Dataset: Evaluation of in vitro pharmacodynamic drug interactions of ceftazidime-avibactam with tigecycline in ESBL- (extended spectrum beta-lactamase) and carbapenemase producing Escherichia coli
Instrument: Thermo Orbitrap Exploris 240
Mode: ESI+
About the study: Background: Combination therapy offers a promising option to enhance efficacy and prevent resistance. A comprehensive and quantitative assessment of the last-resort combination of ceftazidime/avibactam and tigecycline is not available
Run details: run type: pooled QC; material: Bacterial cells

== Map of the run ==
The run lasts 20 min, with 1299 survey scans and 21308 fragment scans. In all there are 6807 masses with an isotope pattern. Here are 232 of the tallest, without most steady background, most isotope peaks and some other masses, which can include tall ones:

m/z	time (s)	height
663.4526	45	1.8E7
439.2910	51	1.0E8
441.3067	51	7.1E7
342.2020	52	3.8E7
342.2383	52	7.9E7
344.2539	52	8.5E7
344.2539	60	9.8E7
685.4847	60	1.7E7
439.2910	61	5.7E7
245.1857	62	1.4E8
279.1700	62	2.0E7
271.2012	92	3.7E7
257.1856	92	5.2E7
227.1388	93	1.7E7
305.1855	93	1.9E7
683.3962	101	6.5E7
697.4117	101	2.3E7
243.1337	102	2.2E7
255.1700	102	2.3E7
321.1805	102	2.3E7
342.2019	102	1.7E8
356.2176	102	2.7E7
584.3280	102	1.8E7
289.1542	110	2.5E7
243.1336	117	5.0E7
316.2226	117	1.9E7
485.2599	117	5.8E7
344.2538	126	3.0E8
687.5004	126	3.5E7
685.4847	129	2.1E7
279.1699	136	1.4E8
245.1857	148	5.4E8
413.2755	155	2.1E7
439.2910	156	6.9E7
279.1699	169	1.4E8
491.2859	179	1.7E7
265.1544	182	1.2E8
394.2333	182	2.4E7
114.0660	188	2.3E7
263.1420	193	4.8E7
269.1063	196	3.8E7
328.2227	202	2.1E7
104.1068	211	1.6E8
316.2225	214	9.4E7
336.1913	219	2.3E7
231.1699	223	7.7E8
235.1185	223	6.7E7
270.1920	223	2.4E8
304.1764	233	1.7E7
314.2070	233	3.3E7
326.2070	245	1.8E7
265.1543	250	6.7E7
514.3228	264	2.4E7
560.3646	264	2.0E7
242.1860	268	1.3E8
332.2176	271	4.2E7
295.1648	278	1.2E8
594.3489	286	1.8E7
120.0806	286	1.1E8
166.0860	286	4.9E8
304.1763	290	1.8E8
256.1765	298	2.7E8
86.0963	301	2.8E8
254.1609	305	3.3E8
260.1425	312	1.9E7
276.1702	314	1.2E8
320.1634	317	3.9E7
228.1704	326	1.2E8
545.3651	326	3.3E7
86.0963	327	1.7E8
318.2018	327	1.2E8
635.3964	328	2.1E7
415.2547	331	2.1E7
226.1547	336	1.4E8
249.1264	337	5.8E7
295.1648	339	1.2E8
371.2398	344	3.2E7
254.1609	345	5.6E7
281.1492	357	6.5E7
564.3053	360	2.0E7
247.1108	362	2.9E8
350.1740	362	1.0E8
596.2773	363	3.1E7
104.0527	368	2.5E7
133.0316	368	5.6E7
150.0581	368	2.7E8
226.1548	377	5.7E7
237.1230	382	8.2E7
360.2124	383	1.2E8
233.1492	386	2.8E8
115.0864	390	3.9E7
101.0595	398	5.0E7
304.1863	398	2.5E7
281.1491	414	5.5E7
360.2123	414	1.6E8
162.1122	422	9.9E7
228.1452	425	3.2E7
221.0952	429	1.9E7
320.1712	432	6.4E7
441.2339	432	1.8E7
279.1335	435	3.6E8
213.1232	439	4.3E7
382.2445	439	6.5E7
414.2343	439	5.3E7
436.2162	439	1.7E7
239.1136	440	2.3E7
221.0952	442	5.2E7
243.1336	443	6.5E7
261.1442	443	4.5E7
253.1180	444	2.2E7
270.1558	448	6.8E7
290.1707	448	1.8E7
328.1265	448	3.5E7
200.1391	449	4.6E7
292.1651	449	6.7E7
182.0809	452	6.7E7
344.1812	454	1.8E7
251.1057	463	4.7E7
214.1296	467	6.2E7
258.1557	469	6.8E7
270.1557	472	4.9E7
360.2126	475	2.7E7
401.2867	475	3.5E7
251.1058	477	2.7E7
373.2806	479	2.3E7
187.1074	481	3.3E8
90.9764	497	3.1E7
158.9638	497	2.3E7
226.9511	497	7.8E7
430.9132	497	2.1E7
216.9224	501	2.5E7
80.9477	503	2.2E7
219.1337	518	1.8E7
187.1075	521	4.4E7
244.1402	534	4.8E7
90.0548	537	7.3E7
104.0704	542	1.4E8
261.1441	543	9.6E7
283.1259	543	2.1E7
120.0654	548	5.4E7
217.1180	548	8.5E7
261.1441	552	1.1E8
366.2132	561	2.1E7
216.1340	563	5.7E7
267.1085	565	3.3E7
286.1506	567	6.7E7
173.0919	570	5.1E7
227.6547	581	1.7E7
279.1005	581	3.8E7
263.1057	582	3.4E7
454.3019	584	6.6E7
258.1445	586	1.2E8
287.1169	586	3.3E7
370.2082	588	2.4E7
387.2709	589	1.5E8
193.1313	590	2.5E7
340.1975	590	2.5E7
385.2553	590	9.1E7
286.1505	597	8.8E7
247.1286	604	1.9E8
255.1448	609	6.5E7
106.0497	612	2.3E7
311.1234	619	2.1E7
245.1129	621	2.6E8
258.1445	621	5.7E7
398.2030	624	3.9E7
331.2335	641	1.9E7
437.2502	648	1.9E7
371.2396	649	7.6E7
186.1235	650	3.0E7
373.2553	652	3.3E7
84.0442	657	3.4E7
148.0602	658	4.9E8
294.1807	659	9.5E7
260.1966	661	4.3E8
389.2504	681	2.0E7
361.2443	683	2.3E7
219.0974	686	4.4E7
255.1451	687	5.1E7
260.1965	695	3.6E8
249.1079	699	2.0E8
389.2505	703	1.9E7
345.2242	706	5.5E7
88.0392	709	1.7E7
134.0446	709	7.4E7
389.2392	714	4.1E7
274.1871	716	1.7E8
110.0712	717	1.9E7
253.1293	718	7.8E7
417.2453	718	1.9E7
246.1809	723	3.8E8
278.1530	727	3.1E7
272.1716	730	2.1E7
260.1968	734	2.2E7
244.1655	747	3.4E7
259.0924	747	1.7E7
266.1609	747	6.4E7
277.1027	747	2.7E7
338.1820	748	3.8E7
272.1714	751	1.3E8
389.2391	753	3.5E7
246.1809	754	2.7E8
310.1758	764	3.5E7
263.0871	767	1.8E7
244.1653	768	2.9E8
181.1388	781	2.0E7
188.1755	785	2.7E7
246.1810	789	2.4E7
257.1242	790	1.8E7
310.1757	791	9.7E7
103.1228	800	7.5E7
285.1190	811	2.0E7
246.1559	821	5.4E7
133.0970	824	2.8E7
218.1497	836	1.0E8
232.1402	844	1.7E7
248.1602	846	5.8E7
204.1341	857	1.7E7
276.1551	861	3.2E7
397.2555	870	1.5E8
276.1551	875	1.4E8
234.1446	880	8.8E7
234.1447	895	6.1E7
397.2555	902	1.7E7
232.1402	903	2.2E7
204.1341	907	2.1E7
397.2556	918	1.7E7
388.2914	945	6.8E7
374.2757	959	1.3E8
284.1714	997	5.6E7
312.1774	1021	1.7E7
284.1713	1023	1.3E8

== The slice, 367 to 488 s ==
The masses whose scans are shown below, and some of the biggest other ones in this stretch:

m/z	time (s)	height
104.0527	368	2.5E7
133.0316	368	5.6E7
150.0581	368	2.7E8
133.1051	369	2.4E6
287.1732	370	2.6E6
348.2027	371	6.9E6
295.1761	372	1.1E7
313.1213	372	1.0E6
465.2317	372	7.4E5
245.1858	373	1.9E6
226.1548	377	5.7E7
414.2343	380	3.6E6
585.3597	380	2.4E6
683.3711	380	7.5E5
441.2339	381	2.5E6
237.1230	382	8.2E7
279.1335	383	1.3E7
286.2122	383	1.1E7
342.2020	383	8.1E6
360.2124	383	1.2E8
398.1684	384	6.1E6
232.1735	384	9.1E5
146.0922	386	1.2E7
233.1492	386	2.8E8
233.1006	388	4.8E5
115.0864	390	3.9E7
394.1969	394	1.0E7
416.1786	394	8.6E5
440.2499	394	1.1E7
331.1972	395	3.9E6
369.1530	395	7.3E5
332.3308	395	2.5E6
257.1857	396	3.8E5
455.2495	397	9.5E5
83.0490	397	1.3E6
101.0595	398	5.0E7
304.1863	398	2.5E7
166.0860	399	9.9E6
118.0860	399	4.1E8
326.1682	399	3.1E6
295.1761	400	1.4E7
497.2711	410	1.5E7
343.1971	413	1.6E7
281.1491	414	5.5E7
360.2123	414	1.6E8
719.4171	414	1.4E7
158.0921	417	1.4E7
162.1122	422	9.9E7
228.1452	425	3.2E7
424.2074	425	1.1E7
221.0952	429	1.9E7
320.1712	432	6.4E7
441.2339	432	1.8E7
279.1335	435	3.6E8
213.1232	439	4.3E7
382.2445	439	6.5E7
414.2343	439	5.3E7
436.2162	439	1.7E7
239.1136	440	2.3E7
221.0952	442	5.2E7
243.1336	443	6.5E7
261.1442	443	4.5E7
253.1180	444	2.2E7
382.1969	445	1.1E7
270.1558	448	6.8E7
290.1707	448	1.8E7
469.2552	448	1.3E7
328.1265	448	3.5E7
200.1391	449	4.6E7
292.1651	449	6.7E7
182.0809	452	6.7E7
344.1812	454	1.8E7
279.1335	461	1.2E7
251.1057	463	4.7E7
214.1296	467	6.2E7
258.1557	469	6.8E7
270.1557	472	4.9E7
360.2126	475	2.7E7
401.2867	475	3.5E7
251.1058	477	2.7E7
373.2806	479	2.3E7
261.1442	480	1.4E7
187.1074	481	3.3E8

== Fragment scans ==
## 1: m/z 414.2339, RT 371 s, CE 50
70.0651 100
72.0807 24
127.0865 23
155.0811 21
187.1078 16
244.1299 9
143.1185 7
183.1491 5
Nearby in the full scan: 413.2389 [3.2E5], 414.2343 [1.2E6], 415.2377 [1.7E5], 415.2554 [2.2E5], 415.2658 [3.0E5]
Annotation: [M+H]+ of C18H31N5O6; a weak lead is CC(N)C(=O)NC(C(=O)NCC(=O)N1CCCC1C(=O)NC(C)C(=O)O)C(C)C or something close to it. Confidence 0.51.
Possible structures for C18H31N5O6 [M+H]+ (probability):
  CC(N)C(=O)NC(C(=O)NCC(=O)N1CCCC1C(=O)NC(C)C(=O)O)C(C)C 39%
  CC(NC(=O)C1CCCN1C(=O)CNC(=O)C(C)NC(=O)C(N)C(C)C)C(=O)O (in silico) 3%
  something else 58%
Peak assignments:
  70.0651: C4H8N+
  72.0807: C4H10N+
  127.0865: C6H11N2O+
  143.1185: C7H15N2O+
  155.0811: C7H11N2O2+
  183.1491: C10H19N2O+
  187.1078: C8H15N2O3+
  244.1299: C10H18N3O4+

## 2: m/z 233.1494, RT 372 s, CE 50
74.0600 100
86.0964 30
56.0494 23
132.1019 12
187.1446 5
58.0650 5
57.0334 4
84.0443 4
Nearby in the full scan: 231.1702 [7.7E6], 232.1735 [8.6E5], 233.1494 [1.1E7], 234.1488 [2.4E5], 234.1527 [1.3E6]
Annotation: C10H21N2O4+; most likely C10H20N2O4 as [M+H]+. No structure assigned. Confidence 0.99.
Peak assignments:
  56.0494: C3H6N+
  58.0650: C3H8N+
  74.0600: C3H8NO+
  86.0964: C5H12N+
  132.1019: C6H14NO2+
  187.1446: C9H19N2O2+ loss of CH2O2

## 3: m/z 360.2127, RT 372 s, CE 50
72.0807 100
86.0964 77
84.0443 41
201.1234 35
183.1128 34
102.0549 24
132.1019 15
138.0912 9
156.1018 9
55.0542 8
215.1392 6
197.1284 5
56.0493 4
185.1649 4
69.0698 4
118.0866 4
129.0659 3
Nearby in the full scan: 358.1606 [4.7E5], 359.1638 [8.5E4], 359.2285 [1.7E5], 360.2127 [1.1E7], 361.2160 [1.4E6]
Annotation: [M+H]+ of C16H29N3O6; a weak lead is Glu-Val-Leu, CC(C)CC(NC(=O)C(NC(=O)C(N)CCC(=O)O)C(C)C)C(=O)O or something close to it. Confidence 0.52. Likely class: Polypeptides.
Peak assignments:
  55.0542: C4H7+
  56.0493: C3H6N+
  72.0807: C4H10N+
  84.0443: C4H6NO+
  86.0964: C5H12N+
  102.0549: C4H8NO2+
  132.1019: C6H14NO2+
  138.0912: C8H12NO+
  156.1018: C8H14NO2+
  183.1128: C9H15N2O2+
  185.1649: C10H21N2O+
  197.1284: C10H17N2O2+
  201.1234: C9H17N2O3+
  215.1392: C10H19N2O3+

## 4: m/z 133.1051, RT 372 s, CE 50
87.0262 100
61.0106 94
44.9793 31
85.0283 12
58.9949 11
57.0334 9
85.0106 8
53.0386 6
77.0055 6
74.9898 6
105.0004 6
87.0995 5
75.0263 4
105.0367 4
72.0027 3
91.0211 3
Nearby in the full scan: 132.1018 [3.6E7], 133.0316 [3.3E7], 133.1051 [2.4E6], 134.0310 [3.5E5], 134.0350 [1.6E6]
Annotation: Ion formula C6H14NO2+; adduct and structure open. The selected precursor is its M+1 isotope peak. The spectrum may be mixed.

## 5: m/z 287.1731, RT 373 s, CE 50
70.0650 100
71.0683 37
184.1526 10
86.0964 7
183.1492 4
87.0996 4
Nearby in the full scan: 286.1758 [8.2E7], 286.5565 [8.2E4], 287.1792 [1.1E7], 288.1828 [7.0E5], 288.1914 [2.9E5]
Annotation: By mass alone: 86.0964 C5H12N+, 70.0650 C4H8N+. The spectrum may be mixed.

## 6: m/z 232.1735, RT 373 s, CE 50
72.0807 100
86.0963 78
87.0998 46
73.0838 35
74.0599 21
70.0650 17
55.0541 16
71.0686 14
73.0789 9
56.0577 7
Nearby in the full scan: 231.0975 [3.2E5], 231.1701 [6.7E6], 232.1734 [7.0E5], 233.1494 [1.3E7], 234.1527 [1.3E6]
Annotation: [M+H]+ of C11H22N2O3; a weak lead is ValylIsoleucine, CCC(C)C(NC(=O)C(N)C(C)C)C(=O)O or something close to it. Confidence 0.51. Likely class: Carboxylic acids and derivatives. The selected precursor is its M+1 isotope peak.

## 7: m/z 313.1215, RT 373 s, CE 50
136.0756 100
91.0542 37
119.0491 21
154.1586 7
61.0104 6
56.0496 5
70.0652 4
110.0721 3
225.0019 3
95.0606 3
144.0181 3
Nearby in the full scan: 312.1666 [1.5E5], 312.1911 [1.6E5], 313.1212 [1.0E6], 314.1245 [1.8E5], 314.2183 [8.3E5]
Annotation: [M+H]+ of C14H20N2O4S; probably Tyr-Met, CSCCC(NC(=O)C(N)Cc1ccc(O)cc1)C(=O)O or a near isomer. Confidence 0.71.
Peak assignments:
  56.0496: C3H6N+
  61.0104: C2H5S+
  91.0542: C7H7+
  119.0491: C8H7O+
  136.0756: C8H10NO+

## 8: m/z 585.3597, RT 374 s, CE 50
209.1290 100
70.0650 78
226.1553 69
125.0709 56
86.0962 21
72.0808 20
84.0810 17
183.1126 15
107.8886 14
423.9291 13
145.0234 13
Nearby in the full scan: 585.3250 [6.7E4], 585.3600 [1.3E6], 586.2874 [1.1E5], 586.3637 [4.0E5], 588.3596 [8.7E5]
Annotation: By mass alone: 125.0709 C6H9N2O+, 86.0962 C5H12N+, 84.0810 C5H10N+, 72.0808 C4H10N+, 70.0650 C4H8N+.

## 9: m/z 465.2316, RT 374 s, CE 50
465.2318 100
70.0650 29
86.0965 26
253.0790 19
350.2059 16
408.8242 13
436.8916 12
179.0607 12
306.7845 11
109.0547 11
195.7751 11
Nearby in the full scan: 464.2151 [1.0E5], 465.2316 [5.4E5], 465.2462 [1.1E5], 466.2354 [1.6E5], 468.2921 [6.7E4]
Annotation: C20H34N4NaO7+; most likely C20H34N4O7 as [M+Na]+. No structure assigned. Another ion of the same compound would help confirm this. Confidence 0.92.
Peak assignments:
  70.0650: C4H8N+
  86.0965: C5H12N+
  179.0607: C12H7N2+
  253.0790: C9H14N2NaO5+
  465.2318: C20H34N4NaO7+ precursor

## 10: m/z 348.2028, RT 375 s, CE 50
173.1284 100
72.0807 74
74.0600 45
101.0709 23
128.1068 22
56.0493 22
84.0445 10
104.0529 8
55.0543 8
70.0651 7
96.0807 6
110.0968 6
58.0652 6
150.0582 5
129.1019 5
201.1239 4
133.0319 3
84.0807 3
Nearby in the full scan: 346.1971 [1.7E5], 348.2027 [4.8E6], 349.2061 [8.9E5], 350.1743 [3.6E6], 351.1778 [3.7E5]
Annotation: Ion formula C17H26N5O3+; adduct and structure open. This scan alone may not settle the call. Confidence 0.91.
Peak assignments:
  55.0543: C4H7+
  56.0493: C3H6N+
  58.0652: C3H8N+
  70.0651: C4H8N+
  72.0807: C4H10N+
  74.0600: C3H8NO+
  84.0445: C4H6NO+
  96.0807: C6H10N+
  101.0709: C4H9N2O+
  110.0968: C7H12N+
  128.1068: C7H14NO+
  129.1019: C6H13N2O+
  173.1284: C8H17N2O2+
  201.1239: C9H17N2O3+

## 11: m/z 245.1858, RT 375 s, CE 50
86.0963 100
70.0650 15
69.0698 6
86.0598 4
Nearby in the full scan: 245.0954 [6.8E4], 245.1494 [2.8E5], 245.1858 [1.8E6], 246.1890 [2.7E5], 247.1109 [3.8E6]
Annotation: [M+H]+ of C12H24N2O3; a weak lead is H-Leu-Ile-OH, CCC(C)C(NC(=O)C(N)CC(C)C)C(=O)O or something close to it. Confidence 0.58.
Peak assignments:
  69.0698: C5H9+
  70.0650: C4H8N+
  86.0963: C5H12N+

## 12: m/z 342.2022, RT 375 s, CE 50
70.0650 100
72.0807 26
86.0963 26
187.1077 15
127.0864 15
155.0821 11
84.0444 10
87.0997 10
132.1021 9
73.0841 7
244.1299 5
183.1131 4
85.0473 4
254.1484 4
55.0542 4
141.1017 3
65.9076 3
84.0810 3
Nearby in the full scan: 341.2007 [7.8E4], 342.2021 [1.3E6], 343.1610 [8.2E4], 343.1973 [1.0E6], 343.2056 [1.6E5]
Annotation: Comes out with scan 3, and the two masses fit one molecule, C16H29N3O6, as [M+H]+ there and [M+H-H2O]+ here. That would make the ion C16H28N3O5+.
Peak assignments:
  70.0650: C4H8N+
  72.0807: C4H10N+
  84.0444: C4H6NO+
  86.0963: C5H12N+
  127.0864: C6H11N2O+
  132.1021: C6H14NO2+
  155.0821: C7H11N2O2+
  183.1131: C9H15N2O2+
  187.1077: C8H15N2O3+

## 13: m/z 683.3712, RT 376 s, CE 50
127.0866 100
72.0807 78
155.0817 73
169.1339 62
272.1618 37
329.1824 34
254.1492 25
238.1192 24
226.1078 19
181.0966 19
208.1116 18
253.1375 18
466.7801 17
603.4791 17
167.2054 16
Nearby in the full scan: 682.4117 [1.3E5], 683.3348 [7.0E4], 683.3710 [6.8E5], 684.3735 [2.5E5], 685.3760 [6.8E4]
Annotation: By mass alone: 169.1339 C9H17N2O+, 155.0817 C7H11N2O2+, 127.0866 C6H11N2O+, 72.0807 C4H10N+.

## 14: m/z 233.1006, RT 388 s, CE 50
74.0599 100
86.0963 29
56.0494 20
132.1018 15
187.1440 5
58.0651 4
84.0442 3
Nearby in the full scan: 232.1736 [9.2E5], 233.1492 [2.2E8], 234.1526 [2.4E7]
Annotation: Candidate ion formulas, none certain: C9H14N4NaO2+ 0.09. By mass alone: 86.0963 C5H12N+, 74.0599 C3H8NO+, 56.0494 C3H6N+. The spectrum may be mixed.

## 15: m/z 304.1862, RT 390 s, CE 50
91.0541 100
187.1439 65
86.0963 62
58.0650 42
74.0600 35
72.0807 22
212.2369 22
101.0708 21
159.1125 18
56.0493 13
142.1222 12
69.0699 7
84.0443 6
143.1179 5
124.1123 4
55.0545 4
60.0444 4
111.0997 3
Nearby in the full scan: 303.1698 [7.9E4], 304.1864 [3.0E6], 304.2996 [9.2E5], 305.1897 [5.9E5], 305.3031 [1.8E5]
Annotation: [M+H]+ of C13H25N3O5; a weak lead is Thr-Ile-Ala, CCC(C)C(NC(=O)C(N)C(C)O)C(=O)NC(C)C(=O)O or something close to it. Confidence 0.61.
Peak assignments:
  55.0545: C4H7+
  56.0493: C3H6N+
  58.0650: C3H8N+
  69.0699: C5H9+
  72.0807: C4H10N+
  74.0600: C3H8NO+
  84.0443: C4H6NO+
  86.0963: C5H12N+
  91.0541: C7H7+
  101.0708: C4H9N2O+
  124.1123: C8H14N+
  142.1222: C8H16NO+
  143.1179: C7H15N2O+
  159.1125: C7H15N2O2+
  187.1439: C9H19N2O2+

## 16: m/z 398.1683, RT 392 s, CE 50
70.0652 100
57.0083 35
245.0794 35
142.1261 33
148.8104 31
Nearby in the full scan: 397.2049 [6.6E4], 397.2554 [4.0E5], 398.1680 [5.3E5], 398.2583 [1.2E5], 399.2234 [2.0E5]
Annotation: This mass peaks at the same time as that of scan 3, and together they fit one molecule, C16H29N3O6, as [M+H]+ there and [M+K]+ here. Without that clue: Ion formula C19H25N3NaO5+; adduct and structure open. Another ion of the same compound would help confirm this. Confidence 0.94.
Peak assignments:
  70.0652: C4H8N+
  245.0794: C12H11N3O3+•

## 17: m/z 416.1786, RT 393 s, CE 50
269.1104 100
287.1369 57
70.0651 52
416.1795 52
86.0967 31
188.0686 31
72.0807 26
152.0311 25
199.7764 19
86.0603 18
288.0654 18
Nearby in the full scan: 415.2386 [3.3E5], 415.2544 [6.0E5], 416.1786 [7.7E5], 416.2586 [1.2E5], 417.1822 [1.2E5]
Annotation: [M+Na]+ of C19H27N3O6; probably Glu-Val-Phe, CC(C)C(NC(=O)C(N)CCC(=O)O)C(=O)NC(Cc1ccccc1)C(=O)O or a near isomer. Confidence 0.77.
Peak assignments:
  70.0651: C4H8N+
  72.0807: C4H10N+
  86.0603: C4H8NO+
  86.0967: C5H12N+
  152.0311: C5H7NNaO3+
  188.0686: C9H11NNaO2+
  269.1104: C10H18N2NaO5+
  287.1369: C14H20N2NaO3+
  416.1795: C19H27N3NaO6+ precursor

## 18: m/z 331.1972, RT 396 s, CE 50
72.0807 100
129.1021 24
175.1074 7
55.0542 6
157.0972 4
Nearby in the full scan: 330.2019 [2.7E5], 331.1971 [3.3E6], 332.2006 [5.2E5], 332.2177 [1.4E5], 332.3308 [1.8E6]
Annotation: C14H27N4O5+; most likely C14H26N4O5 as [M+H]+. No structure assigned. Confidence 1.00.
Peak assignments:
  55.0542: C4H7+
  72.0807: C4H10N+
  129.1021: C6H13N2O+
  175.1074: C7H15N2O3+

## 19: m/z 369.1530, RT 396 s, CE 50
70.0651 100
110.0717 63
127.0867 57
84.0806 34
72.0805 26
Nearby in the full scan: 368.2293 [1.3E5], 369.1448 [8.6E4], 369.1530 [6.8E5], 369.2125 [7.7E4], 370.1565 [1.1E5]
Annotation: Comes out with scan 18, and together they fit one molecule, C14H26N4O5, as [M+H]+ there and [M+K]+ here. The ion is then C14H26KN4O5+.
Peak assignments:
  70.0651: C4H8N+
  72.0805: C4H10N+
  84.0806: C5H10N+
  110.0717: C5H8N3+
  127.0867: C6H11N2O+

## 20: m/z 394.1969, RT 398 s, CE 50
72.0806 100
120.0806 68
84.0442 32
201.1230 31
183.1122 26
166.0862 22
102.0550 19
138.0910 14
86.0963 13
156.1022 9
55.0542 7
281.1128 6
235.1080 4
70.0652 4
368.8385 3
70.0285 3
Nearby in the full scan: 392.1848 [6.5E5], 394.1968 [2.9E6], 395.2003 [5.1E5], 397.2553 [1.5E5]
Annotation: Elutes with scan 17, and together they fit one molecule, C19H27N3O6, as [M+Na]+ there and [M+H]+ here. Level 3: C19H27N3O6 | [M+H]+ | Glu-Val-Phe or isomer | CC(C)C(NC(=O)C(N)CCC(=O)O)C(=O)NC(Cc1ccccc1)C(=O)O.
Peak assignments:
  55.0542: C4H7+
  70.0652: C4H8N+
  72.0806: C4H10N+
  84.0442: C4H6NO+
  86.0963: C5H12N+
  102.0550: C4H8NO2+
  120.0806: C8H10N+
  138.0910: C8H12NO+
  156.1022: C8H14NO2+
  166.0862: C9H12NO2+
  183.1122: C9H15N2O2+
  201.1230: C9H17N2O3+

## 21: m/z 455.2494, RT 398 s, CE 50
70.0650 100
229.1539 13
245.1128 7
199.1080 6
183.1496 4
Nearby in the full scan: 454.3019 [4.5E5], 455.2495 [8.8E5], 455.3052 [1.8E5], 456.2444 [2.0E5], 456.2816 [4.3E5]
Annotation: C21H35N4O7+; most likely C21H34N4O7 as [M+H]+. No structure assigned. Confidence 0.99.
Peak assignments:
  70.0650: C4H8N+
  183.1496: C10H19N2O+
  199.1080: C9H15N2O3+
  229.1539: C11H21N2O3+
  245.1128: C10H17N2O5+

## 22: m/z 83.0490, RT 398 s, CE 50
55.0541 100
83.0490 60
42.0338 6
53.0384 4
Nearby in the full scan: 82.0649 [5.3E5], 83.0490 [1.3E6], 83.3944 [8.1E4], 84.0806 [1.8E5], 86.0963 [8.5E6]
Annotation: Ion formula C5H7O+; adduct and structure open. Confidence 1.00.
Peak assignments:
  53.0384: C4H5+ loss of CH2O
  55.0541: C4H7+ loss of CO
  83.0490: C5H7O+ precursor

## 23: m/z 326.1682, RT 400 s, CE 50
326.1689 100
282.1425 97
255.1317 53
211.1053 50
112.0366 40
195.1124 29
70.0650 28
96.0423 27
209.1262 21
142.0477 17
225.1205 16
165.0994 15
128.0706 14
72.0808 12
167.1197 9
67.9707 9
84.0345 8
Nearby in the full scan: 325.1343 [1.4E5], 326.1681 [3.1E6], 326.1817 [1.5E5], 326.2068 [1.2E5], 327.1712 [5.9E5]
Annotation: Comes out with scan 15, and together they fit one molecule, C13H25N3O5, as [M+H]+ there and [M+Na]+ here. That would make the ion C13H25N3NaO5+.
Possible structures for C13H25N3O5 [M+Na]+ (probability):
  Thr-Ile-Ala, CCC(C)C(NC(=O)C(N)C(C)O)C(=O)NC(C)C(=O)O 6%
  Thr-Leu-Ala, CC(C)CC(NC(=O)C(N)C(C)O)C(=O)NC(C)C(=O)O 5%
  something else 89%
Peak assignments:
  70.0650: C4H8N+
  72.0808: C4H10N+
  96.0423: C3H7NNaO+
  112.0366: C3H7NNaO2+
  128.0706: C6H10NO2+
  142.0477: C4H9NNaO3+
  165.0994: C7H14N2NaO+
  195.1124: C10H15N2O2+
  209.1262: C9H18N2NaO2+
  211.1053: C8H16N2NaO3+
  225.1205: C9H18N2NaO3+
  255.1317: C10H20N2NaO4+ loss of C3H5NO
  282.1425: C11H21N3NaO4+ loss of C2H4O
  326.1689: C13H25N3NaO5+ precursor

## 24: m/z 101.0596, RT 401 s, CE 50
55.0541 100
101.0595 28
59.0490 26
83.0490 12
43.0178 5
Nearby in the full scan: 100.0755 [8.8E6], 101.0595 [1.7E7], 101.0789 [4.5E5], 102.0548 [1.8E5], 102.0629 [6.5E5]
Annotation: Ion formula C5H9O2+; adduct and structure open. Confidence 1.00.
Peak assignments:
  43.0178: C2H3O+ loss of C3H6O
  55.0541: C4H7+ loss of CH2O2
  59.0490: C3H7O+ loss of C2H2O
  83.0490: C5H7O+ loss of H2O
  101.0595: C5H9O2+ precursor

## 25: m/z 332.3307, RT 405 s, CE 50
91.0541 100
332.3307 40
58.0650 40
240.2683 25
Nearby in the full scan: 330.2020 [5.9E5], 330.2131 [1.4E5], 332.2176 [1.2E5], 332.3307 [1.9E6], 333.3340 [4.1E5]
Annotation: Ion formula C23H42N+; adduct and structure open. Confidence 1.00.
Peak assignments:
  58.0650: C3H8N+
  91.0541: C7H7+
  240.2683: C16H34N+ loss of C7H8
  332.3307: C23H42N+ precursor

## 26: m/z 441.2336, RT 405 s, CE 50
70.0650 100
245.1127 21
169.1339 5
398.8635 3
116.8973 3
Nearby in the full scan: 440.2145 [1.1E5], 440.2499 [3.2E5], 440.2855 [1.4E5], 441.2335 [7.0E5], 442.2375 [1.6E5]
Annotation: C20H33N4O7+; most likely C20H32N4O7 as [M+H]+. No structure assigned. Confidence 1.00. Likely class: Polypeptides.
Possible structures for C20H32N4O7 [M+H]+ (probability):
  CC(C)C(NC(=O)C1CCCN1)C(=O)N1CCCC1C(=O)NC(CCC(=O)O)C(=O)O (in silico) 16%
  CC(C)C(N)C(=O)N1CCCC1C(=O)N1CCCC1C(=O)NC(CCC(=O)O)C(=O)O (in silico) 3%
  something else 81%
Peak assignments:
  70.0650: C4H8N+
  169.1339: C9H17N2O+
  245.1127: C10H17N2O5+

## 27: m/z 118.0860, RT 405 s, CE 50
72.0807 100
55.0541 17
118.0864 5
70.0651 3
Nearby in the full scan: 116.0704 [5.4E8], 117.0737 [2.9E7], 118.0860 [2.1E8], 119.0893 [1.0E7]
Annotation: Elutes with scan 24, and the two masses fit one molecule, C5H8O2, as [M+H]+ there and [M+NH4]+ here. That would make the ion C5H12NO2+.
Peak assignments:
  55.0541: C4H7+ loss of CH5NO2
  72.0807: C4H10N+ loss of CH2O2
  118.0864: C5H12NO2+ precursor

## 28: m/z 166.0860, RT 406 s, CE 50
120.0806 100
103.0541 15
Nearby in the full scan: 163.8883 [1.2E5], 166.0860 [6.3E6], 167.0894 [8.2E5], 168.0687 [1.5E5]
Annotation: Neutral formula C9H11NO2 ([M+H]+); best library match Phenylalanine, SMILES NC(Cc1ccccc1)C(=O)O.
Peak assignments:
  103.0541: C8H7+ loss of CH5NO2
  120.0806: C8H10N+ loss of CH2O2

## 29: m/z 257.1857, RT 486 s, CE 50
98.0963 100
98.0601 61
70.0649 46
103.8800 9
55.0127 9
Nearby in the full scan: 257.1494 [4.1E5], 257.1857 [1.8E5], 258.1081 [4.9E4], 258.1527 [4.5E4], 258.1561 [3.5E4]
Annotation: Ion formula probably C13H25N2O3+. Confidence 0.83. The spectrum may be mixed.
Peak assignments:
  70.0649: C4H8N+
  98.0601: C5H8NO+
  98.0963: C6H12N+

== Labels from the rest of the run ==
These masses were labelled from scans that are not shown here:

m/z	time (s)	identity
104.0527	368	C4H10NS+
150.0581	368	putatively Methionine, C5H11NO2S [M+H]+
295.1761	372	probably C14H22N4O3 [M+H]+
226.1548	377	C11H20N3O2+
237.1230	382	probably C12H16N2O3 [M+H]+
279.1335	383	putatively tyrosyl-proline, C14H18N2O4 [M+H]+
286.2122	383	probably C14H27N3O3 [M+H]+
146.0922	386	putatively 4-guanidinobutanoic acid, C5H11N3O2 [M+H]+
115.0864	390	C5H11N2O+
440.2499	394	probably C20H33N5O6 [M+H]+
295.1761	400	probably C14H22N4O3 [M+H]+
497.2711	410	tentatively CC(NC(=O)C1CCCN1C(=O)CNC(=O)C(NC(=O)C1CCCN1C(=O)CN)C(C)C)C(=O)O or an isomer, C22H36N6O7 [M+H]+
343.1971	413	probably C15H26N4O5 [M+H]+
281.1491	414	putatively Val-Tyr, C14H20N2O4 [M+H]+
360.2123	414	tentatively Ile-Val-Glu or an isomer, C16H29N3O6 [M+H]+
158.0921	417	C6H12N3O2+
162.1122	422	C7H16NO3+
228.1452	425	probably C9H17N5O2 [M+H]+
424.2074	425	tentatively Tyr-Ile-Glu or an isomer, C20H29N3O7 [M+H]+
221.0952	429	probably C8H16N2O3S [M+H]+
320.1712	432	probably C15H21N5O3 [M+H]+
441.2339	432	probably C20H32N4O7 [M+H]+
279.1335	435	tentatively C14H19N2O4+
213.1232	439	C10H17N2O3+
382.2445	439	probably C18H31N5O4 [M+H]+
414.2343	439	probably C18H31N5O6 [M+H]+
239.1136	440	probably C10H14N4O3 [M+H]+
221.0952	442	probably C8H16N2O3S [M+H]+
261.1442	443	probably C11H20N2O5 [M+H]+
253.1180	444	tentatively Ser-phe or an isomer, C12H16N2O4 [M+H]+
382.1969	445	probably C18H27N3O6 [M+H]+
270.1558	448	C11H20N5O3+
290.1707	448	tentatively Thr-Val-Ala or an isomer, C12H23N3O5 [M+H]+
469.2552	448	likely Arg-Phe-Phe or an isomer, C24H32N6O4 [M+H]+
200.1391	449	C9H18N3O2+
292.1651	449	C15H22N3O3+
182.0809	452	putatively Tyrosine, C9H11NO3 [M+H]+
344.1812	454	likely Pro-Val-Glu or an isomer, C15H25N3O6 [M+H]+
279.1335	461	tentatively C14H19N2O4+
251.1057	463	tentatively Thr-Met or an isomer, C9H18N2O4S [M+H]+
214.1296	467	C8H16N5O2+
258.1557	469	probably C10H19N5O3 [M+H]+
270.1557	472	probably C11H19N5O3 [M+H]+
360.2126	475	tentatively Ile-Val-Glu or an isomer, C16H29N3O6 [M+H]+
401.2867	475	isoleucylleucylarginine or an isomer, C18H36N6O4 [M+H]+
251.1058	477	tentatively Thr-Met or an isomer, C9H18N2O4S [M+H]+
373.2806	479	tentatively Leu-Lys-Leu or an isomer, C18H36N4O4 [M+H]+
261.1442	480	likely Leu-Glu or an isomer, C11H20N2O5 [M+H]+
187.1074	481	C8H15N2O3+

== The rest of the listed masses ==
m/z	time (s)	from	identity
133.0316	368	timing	probably [M+H-NH3]+ of the molecule that gives 150.0581 (putatively Methionine)
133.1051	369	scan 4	perhaps an isotope peak of C6H14NO2+
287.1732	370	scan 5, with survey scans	probably an isotope peak of 286.1758
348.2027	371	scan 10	probably C17H26N5O3+
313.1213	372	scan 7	likely Tyr-Met or an isomer, C14H20N2O4S [M+H]+
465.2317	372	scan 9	probably C20H34N4O7 [M+Na]+
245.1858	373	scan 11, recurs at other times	tentatively H-Leu-Ile-OH or an isomer, C12H24N2O3 [M+H]+ (perhaps background, or a peak's tail)
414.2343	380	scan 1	tentatively CC(N)C(=O)NC(C(=O)NCC(=O)N1CCCC1C(=O)NC(C)C(=O)O)C(C)C or an isomer, C18H31N5O6 [M+H]+
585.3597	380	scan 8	unknown
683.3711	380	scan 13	unknown
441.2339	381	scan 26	probably C20H32N4O7 [M+H]+
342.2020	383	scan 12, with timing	probably [M+H-H2O]+ of the molecule that gives 360.2124 (tentatively Glu-Val-Leu or an isomer)
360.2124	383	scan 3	tentatively Glu-Val-Leu or an isomer, C16H29N3O6 [M+H]+
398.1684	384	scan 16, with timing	probably C19H25N3NaO5+, though it may just be [M+K]+ of the molecule that gives 360.2124 (tentatively Glu-Val-Leu or an isomer)
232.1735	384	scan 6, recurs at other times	perhaps an isotope peak of C11H23N2O3+ (perhaps background, or a peak's tail)
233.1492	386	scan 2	probably C10H20N2O4 [M+H]+
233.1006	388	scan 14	unknown
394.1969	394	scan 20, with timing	probably [M+H]+ of the molecule that gives 416.1786 (likely Glu-Val-Phe or an isomer)
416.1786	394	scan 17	likely Glu-Val-Phe or an isomer, C19H27N3O6 [M+Na]+
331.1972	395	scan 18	probably C14H26N4O5 [M+H]+
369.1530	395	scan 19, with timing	probably [M+K]+ of the molecule that gives 331.1972 (C14H26N4O5)
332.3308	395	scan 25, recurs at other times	C23H42N+ (perhaps background, or a peak's tail)
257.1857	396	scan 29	tentatively C13H25N2O3+ (the spectrum may be mixed)
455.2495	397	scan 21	probably C21H34N4O7 [M+H]+
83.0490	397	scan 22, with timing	probably [M+H-H2O]+ of the molecule that gives 101.0595 (C5H8O2)
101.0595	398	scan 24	C5H9O2+, which with 118.0860 and 83.0490 fits [M+H]+ of C5H8O2
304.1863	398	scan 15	tentatively Thr-Ile-Ala or an isomer, C13H25N3O5 [M+H]+
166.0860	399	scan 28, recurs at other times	putatively Phenylalanine, C9H11NO2 [M+H]+ (perhaps background, or a peak's tail)
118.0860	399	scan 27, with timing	probably [M+NH4]+ of the molecule that gives 101.0595 (C5H8O2)
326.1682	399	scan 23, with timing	probably [M+Na]+ of the molecule that gives 304.1863 (tentatively Thr-Ile-Ala or an isomer)
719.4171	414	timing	probably [2M+H]+ of the molecule that gives 360.2123 (tentatively Ile-Val-Glu or an isomer)
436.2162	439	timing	probably [M+Na]+ of the molecule that gives 414.2343 (C18H31N5O6)
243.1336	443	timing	probably [M+H-H2O]+ of the molecule that gives 261.1442 (C11H20N2O5)
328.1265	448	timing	probably [M+K]+ of the molecule that gives 290.1707 (tentatively Thr-Val-Ala or an isomer)

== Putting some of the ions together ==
- At 368 s, 2 masses probably come from one molecule, putatively Methionine (C5H11NO2S): 150.0581 [M+H]+ and 133.0316 [M+H-NH3]+.
- At 383 s, 2 masses probably come from one molecule, tentatively Glu-Val-Leu or an isomer (C16H29N3O6): 360.2124 [M+H]+ and 342.2020 [M+H-H2O]+.
- At 394 s, 2 masses probably come from one molecule, likely Glu-Val-Phe or an isomer (C19H27N3O6): 416.1786 [M+Na]+ and 394.1969 [M+H]+.
- At 395 s, 2 masses probably come from one molecule, C14H26N4O5: 331.1972 [M+H]+ and 369.1530 [M+K]+.
- At 398 s, 2 masses probably come from one molecule, tentatively Thr-Ile-Ala or an isomer (C13H25N3O5): 304.1863 [M+H]+ and 326.1682 [M+Na]+.
- At 398 s, 3 masses probably come from one molecule, C5H8O2: 101.0595 [M+H]+, 118.0860 [M+NH4]+ and 83.0490 [M+H-H2O]+.
- At 414 s, 2 masses probably come from one molecule, tentatively Ile-Val-Glu or an isomer (C16H29N3O6): 360.2123 [M+H]+ and 719.4171 [2M+H]+.
- At 439 s, 2 masses probably come from one molecule, C18H31N5O6: 414.2343 [M+H]+ and 436.2162 [M+Na]+.
- At 443 s, 2 masses probably come from one molecule, C11H20N2O5: 261.1442 [M+H]+ and 243.1336 [M+H-H2O]+.
- At 448 s, 2 masses probably come from one molecule, tentatively Thr-Val-Ala or an isomer (C12H23N3O5): 290.1707 [M+H]+ and 328.1265 [M+K]+.